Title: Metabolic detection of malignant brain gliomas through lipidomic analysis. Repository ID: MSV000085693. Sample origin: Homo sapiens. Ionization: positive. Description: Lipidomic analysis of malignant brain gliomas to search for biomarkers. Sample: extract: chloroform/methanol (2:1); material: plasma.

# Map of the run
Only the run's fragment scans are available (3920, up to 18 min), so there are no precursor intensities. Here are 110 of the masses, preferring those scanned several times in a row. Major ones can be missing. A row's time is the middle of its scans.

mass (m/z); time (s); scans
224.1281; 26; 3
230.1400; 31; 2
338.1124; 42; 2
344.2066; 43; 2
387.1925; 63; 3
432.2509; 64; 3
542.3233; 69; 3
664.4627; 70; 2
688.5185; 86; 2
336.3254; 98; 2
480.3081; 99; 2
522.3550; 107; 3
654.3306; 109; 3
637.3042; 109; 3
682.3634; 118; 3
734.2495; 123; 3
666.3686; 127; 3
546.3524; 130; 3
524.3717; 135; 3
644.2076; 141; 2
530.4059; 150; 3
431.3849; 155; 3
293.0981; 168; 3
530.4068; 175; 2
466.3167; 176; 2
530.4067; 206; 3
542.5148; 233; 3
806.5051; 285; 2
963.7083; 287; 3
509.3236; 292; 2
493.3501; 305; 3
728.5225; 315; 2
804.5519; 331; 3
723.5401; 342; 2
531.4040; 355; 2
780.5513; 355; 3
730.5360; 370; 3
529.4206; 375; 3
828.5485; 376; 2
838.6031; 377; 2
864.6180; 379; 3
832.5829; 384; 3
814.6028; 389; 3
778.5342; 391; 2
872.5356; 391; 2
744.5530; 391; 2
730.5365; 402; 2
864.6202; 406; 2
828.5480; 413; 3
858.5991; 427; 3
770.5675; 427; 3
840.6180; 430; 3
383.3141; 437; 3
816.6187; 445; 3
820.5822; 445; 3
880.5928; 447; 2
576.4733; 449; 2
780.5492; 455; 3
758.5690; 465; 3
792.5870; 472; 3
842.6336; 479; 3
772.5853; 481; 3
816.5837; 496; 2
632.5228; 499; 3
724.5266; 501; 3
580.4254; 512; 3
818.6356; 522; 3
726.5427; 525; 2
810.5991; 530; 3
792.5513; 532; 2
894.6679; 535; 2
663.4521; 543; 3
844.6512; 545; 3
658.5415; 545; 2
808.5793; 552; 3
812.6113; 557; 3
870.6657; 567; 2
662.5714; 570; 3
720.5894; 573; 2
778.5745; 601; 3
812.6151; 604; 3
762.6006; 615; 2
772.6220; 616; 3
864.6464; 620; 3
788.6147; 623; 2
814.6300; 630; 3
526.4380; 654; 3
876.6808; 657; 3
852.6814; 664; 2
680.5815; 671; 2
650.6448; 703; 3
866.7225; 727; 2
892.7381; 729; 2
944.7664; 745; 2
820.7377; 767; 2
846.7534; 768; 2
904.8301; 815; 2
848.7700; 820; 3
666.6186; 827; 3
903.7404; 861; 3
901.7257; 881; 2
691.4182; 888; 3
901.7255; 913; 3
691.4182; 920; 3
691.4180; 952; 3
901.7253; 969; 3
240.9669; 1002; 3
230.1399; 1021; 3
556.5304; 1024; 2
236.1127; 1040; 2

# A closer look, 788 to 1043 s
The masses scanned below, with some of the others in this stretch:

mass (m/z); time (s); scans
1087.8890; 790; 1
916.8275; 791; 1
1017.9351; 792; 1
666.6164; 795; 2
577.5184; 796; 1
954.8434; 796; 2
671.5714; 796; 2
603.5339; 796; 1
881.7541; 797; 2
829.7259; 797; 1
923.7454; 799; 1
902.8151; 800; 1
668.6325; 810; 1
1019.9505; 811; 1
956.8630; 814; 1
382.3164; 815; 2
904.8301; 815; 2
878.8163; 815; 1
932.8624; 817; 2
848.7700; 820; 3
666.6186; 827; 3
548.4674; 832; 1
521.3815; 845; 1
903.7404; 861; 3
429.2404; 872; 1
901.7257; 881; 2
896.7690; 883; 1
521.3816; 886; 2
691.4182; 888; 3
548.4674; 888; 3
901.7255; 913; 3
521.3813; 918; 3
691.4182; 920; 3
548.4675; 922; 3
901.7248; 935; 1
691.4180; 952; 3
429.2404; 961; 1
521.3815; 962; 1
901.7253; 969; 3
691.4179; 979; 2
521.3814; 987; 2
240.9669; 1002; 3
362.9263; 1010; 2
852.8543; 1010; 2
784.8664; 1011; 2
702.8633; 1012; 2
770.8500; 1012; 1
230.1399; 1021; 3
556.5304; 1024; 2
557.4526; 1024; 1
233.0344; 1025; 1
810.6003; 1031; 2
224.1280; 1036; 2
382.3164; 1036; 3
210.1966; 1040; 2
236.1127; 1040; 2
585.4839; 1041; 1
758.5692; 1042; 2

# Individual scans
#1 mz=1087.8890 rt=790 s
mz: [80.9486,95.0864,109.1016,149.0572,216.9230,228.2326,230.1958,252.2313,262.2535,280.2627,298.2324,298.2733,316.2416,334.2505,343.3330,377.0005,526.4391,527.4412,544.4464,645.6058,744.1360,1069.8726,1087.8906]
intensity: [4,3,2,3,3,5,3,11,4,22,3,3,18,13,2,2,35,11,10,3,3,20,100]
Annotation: Low-mass fragments fit 109.1016 C8H13+, 95.0864 C7H11+.

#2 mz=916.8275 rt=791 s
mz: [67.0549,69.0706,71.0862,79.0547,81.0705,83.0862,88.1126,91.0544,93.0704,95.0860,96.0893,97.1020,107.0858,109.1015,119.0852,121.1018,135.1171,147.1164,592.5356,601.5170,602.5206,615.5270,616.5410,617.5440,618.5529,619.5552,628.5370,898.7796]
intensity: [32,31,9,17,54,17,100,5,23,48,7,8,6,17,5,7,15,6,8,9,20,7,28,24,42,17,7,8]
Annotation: Ion formula C58H110NO6+; adduct and structure open. Confidence 0.91. Class: Glycerolipids. A better scan would help confirm this.
Fragment ions: 67.0549 = C5H7+; 69.0706 = C5H9+; 71.0862 = C5H11+; 79.0547 = C6H7+; 81.0705 = C6H9+; 83.0862 = C6H11+; 91.0544 = C7H7+; 93.0704 = C7H9+; 95.0860 = C7H11+; 97.1020 = C7H13+; 107.0858 = C8H11+; 109.1015 = C8H13+; 119.0852 = C9H11+; 121.1018 = C9H13+; 135.1171 = C10H15+; 147.1164 = C11H15+; 592.5356 = C37H70NO4+; 602.5206 = C38H68NO4+; 616.5410 = C40H72O4+•; 617.5440 = C39H71NO4+•

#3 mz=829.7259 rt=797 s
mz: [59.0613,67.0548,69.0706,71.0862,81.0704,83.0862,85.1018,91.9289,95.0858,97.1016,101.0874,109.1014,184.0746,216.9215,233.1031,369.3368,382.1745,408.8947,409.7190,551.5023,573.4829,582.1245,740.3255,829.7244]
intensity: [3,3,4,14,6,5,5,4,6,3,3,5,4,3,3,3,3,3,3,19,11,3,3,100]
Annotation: A weak lead: HexCer 42:1;O2, C48H93NO8, [M+NH4]+. A better scan would help confirm this. Confidence 0.61.
Fragment ions: 59.0613 = C2H7N2+; 67.0548 = C5H7+; 69.0706 = C5H9+; 71.0862 = C5H11+; 81.0704 = C6H9+; 83.0862 = C6H11+; 85.1018 = C6H13+; 95.0858 = C7H11+; 97.1016 = C7H13+; 109.1014 = C8H13+; 233.1031 = C10H17O6+; 369.3368 = C23H45O3+; 551.5023 = C35H67O4+; 573.4829 = C32H65N2O6+; 829.7244 = precursor

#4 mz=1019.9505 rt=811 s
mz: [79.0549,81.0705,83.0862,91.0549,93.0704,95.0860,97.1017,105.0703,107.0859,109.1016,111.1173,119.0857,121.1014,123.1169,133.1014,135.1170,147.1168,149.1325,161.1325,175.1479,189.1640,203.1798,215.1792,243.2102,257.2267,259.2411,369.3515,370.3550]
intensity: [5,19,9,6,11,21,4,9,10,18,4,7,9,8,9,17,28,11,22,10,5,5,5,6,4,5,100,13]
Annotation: Low-mass fragments fit 161.1325 C12H17+, 149.1325 C11H17+, 147.1168 C11H15+, 135.1170 C10H15+, 133.1014 C10H13+, 123.1169 C9H15+, 121.1014 C9H13+, 119.0857 C9H11+, 109.1016 C8H13+, 107.0859 C8H11+, 105.0703 C8H9+, 95.0860 C7H11+, 93.0704 C7H9+, 91.0549 C7H7+, 83.0862 C6H11+, 81.0705 C6H9+.

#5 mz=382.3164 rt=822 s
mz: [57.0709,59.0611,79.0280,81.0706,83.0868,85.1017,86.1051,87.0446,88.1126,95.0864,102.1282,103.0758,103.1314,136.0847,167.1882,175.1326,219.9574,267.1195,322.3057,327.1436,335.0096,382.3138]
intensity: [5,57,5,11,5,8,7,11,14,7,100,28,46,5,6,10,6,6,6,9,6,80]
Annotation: Low-mass fragments fit 102.1282 C6H16N+, 95.0864 C7H11+, 88.1126 C5H14N+, 87.0446 C4H7O2+, 85.1017 C6H13+, 83.0868 C6H11+, 81.0706 C6H9+, 59.0611 C2H7N2+, 57.0709 C4H9+.

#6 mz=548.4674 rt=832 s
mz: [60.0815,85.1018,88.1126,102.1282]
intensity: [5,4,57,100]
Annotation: Candidate ion formulas, none certain: C34H62NO4+ 0.85. Low-mass fragments fit 102.1282 C6H16N+, 88.1126 C5H14N+, 60.0815 C3H10N+.

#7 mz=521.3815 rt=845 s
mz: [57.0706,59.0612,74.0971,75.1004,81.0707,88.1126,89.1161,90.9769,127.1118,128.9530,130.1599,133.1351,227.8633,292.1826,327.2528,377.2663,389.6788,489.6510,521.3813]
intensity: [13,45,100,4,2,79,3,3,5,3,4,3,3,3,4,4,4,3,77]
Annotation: Ion formula C29H54NaO6+; adduct and structure open. This ion alone may not settle the call. Much of the strong signal is not assigned to this ion.

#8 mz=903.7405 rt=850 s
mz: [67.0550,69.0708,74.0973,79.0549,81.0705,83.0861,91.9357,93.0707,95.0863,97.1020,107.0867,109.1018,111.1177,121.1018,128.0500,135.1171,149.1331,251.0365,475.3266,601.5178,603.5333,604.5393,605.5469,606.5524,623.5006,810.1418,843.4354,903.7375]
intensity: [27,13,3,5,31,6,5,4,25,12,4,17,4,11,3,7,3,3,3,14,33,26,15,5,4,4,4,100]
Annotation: Low-mass fragments fit 149.1331 C11H17+, 135.1171 C10H15+, 128.0500 C9H6N+, 121.1018 C9H13+, 111.1177 C8H15+, 109.1018 C8H13+, 107.0867 C8H11+, 97.1020 C7H13+, 95.0863 C7H11+, 93.0707 C7H9+, 83.0861 C6H11+, 81.0705 C6H9+, 79.0549 C6H7+, 74.0973 C4H12N+, 69.0708 C5H9+, 67.0550 C5H7+.

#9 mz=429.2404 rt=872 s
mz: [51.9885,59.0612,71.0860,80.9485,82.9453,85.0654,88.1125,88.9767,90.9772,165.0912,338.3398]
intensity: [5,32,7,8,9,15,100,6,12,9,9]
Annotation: Low-mass fragments fit 88.1125 C5H14N+, 71.0860 C5H11+, 59.0612 C2H7N2+.

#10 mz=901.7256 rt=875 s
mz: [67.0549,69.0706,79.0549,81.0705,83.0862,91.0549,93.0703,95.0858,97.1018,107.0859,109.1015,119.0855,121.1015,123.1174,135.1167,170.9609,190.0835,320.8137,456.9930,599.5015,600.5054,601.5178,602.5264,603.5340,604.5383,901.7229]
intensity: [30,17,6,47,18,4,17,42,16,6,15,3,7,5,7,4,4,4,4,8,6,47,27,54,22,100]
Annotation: Best ion formula, uncertain: C57H98NaO6+.
Fragment ions: 67.0549 = C5H7+; 69.0706 = C5H9+; 79.0549 = C6H7+; 81.0705 = C6H9+; 83.0862 = C6H11+; 91.0549 = C7H7+; 93.0703 = C7H9+; 95.0858 = C7H11+; 97.1018 = C7H13+; 107.0859 = C8H11+; 109.1015 = C8H13+; 119.0855 = C9H11+; 121.1015 = C9H13+; 123.1174 = C9H15+; 135.1167 = C10H15+; 599.5015 = C37H68NaO4+; 901.7229 = precursor

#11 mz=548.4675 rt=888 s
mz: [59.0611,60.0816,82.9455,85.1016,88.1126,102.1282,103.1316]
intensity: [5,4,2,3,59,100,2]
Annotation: Candidate ion formulas, none certain: C34H62NO4+ 0.69. Low-mass fragments fit 102.1282 C6H16N+, 88.1126 C5H14N+.

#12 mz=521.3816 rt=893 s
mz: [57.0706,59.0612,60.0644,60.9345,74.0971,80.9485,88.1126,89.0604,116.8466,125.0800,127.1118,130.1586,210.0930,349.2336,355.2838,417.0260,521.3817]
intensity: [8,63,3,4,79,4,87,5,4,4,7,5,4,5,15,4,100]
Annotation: Ion formula C29H54NaO6+; adduct and structure open. This ion alone may not settle the call. Much of the strong signal is not assigned to this ion.

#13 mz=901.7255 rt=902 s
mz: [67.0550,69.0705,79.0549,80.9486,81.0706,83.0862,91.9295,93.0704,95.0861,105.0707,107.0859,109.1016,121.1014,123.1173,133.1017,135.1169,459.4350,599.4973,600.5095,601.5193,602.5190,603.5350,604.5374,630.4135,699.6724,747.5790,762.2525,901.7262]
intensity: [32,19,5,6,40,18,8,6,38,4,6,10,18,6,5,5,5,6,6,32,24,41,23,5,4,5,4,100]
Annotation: Best ion formula, uncertain: C57H98NaO6+.
Fragment ions: 67.0550 = C5H7+; 69.0705 = C5H9+; 79.0549 = C6H7+; 81.0706 = C6H9+; 83.0862 = C6H11+; 93.0704 = C7H9+; 95.0861 = C7H11+; 105.0707 = C8H9+; 107.0859 = C8H11+; 109.1016 = C8H13+; 121.1014 = C9H13+; 123.1173 = C9H15+; 133.1017 = C10H13+; 135.1169 = C10H15+; 699.6724 = C47H87O3+; 901.7262 = precursor

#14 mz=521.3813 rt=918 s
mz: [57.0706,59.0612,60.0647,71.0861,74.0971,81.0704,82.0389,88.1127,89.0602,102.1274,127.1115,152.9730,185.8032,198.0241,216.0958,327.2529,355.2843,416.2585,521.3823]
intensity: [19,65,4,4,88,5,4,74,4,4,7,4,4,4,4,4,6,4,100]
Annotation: Best ion formula, uncertain: C29H54NaO6+. Much of the strong signal is not assigned to this ion.

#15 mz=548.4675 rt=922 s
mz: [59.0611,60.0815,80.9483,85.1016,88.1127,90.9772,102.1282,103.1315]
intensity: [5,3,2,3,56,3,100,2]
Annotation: Candidate ion formulas, none certain: C34H62NO4+ 0.69. Low-mass fragments fit 102.1282 C6H16N+, 88.1127 C5H14N+.

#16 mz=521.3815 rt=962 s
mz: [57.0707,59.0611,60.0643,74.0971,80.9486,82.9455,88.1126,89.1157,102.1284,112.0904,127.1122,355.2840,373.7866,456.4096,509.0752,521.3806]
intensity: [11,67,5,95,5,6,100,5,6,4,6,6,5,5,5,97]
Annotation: Ion formula C29H54NaO6+; adduct and structure open. This ion alone may not settle the call. Much of the strong signal is not assigned to this ion.

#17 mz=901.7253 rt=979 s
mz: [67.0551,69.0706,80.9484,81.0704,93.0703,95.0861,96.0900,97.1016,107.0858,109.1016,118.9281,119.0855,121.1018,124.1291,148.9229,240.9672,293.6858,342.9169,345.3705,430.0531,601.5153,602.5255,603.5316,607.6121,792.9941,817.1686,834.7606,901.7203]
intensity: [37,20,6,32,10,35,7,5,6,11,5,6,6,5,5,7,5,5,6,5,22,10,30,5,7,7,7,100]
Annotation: Low-mass fragments fit 121.1018 C9H13+, 119.0855 C9H11+, 109.1016 C8H13+, 107.0858 C8H11+, 97.1016 C7H13+, 95.0861 C7H11+, 93.0703 C7H9+, 81.0704 C6H9+, 69.0706 C5H9+, 67.0551 C5H7+.

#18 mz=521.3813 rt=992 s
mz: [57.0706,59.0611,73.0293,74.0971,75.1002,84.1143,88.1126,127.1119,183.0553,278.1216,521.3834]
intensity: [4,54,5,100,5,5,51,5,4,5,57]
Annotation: Ion formula C29H54NaO6+; adduct and structure open. This ion alone may not settle the call. Much of the strong signal is not assigned to this ion.

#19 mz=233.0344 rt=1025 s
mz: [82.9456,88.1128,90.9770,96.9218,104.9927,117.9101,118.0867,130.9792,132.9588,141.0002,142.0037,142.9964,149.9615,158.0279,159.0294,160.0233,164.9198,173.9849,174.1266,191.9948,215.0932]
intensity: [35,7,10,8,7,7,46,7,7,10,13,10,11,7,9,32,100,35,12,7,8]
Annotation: Not annotated.

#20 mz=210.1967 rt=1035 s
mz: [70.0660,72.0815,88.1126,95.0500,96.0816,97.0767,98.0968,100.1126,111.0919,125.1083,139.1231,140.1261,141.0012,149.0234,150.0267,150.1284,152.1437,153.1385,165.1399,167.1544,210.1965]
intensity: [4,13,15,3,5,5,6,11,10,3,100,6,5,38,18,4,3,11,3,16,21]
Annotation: Best ion formula, uncertain: C12H24N3+. Confidence 0.57.
Fragment ions: 72.0815 = C4H10N+; 88.1126 = C5H14N+; 96.0816 = C6H10N+; 97.0767 = C5H9N2+; 98.0968 = C6H12N+; 100.1126 = C6H14N+; 111.0919 = C6H11N2+ (C6H13N lost); 139.1231 = C8H15N2+ (C4H9N lost); 153.1385 = C9H17N2+ (C3H7N lost); 167.1544 = C10H19N2+ (C2H5N lost); 210.1965 = precursor

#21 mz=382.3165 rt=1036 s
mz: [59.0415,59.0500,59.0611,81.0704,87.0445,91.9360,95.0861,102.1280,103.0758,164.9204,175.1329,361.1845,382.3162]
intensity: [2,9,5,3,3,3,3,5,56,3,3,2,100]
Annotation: Candidate ion formulas, none certain: C20H40N5O2+ 0.25. Low-mass fragments fit 102.1280 C6H16N+, 95.0861 C7H11+, 87.0445 C4H7O2+, 81.0704 C6H9+, 59.0611 C2H7N2+, 59.0500 C3H7O+.

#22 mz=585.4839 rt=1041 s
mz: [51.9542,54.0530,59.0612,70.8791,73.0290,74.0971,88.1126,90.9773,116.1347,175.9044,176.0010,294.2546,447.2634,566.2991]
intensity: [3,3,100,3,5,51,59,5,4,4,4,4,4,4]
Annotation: Candidate ion formulas, none certain: C33H65N2O6+ 0.32. Low-mass fragments fit 88.1126 C5H14N+, 74.0971 C4H12N+, 73.0290 C3H5O2+, 59.0612 C2H7N2+.

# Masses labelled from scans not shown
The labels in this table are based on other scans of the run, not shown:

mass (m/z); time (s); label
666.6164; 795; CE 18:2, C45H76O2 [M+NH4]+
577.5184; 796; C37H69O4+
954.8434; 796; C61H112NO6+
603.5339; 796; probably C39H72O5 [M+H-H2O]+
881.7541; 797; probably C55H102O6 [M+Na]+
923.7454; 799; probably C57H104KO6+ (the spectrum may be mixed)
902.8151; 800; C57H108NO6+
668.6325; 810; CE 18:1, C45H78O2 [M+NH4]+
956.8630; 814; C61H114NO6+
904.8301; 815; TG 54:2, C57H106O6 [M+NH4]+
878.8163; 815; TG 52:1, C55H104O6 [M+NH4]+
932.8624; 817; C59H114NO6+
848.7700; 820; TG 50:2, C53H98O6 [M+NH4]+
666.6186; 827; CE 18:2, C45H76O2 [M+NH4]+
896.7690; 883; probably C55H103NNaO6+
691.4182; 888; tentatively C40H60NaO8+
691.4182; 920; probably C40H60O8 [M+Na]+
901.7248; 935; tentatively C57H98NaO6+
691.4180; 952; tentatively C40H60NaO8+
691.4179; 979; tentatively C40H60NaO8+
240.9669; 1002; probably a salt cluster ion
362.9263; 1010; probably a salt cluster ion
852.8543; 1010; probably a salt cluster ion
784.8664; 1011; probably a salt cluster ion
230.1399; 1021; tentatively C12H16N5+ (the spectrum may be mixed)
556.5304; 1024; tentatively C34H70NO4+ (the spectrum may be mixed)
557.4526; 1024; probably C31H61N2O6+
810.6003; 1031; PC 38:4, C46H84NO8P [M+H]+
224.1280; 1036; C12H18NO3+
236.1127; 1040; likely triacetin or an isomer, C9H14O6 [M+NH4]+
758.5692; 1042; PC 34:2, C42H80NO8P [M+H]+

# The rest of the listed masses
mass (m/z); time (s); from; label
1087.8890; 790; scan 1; unknown
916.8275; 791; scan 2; probably C58H110NO6+
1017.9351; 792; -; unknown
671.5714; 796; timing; probably [M+Na]+ of the molecule that gives 666.6164 (CE 18:2)
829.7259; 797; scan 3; tentatively HexCer 42:1;O2, C48H93NO8 [M+NH4]+
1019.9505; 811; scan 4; unknown
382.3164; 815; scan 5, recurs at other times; unknown (perhaps background, or a peak's tail)
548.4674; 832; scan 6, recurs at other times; unknown (perhaps background, or a peak's tail)
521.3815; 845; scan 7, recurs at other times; probably C29H54NaO6+ (the spectrum may be mixed) (perhaps background, or a peak's tail)
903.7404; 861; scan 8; unknown
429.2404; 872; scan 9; unknown
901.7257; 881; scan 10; tentatively C57H98NaO6+
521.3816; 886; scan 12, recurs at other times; probably C29H54NaO6+ (the spectrum may be mixed) (perhaps background, or a peak's tail)
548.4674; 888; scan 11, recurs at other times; unknown (perhaps background, or a peak's tail)
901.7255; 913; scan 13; tentatively C57H98NaO6+
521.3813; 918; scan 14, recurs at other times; tentatively C29H54NaO6+ (the spectrum may be mixed) (perhaps background, or a peak's tail)
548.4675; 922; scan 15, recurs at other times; unknown (perhaps background, or a peak's tail)
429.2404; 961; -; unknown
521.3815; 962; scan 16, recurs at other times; probably C29H54NaO6+ (the spectrum may be mixed) (perhaps background, or a peak's tail)
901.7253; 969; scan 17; unknown
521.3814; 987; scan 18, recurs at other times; probably C29H54NaO6+ (the spectrum may be mixed) (perhaps background, or a peak's tail)
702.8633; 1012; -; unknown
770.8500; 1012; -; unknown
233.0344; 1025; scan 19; unknown
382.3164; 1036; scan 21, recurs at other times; unknown (perhaps background, or a peak's tail)
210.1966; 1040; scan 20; tentatively C12H24N3+
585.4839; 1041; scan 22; unknown

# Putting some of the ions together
- At 795 s, 2 masses probably come from one molecule, CE 18:2 (C45H76O2): 666.6164 [M+NH4]+ and 671.5714 [M+Na]+.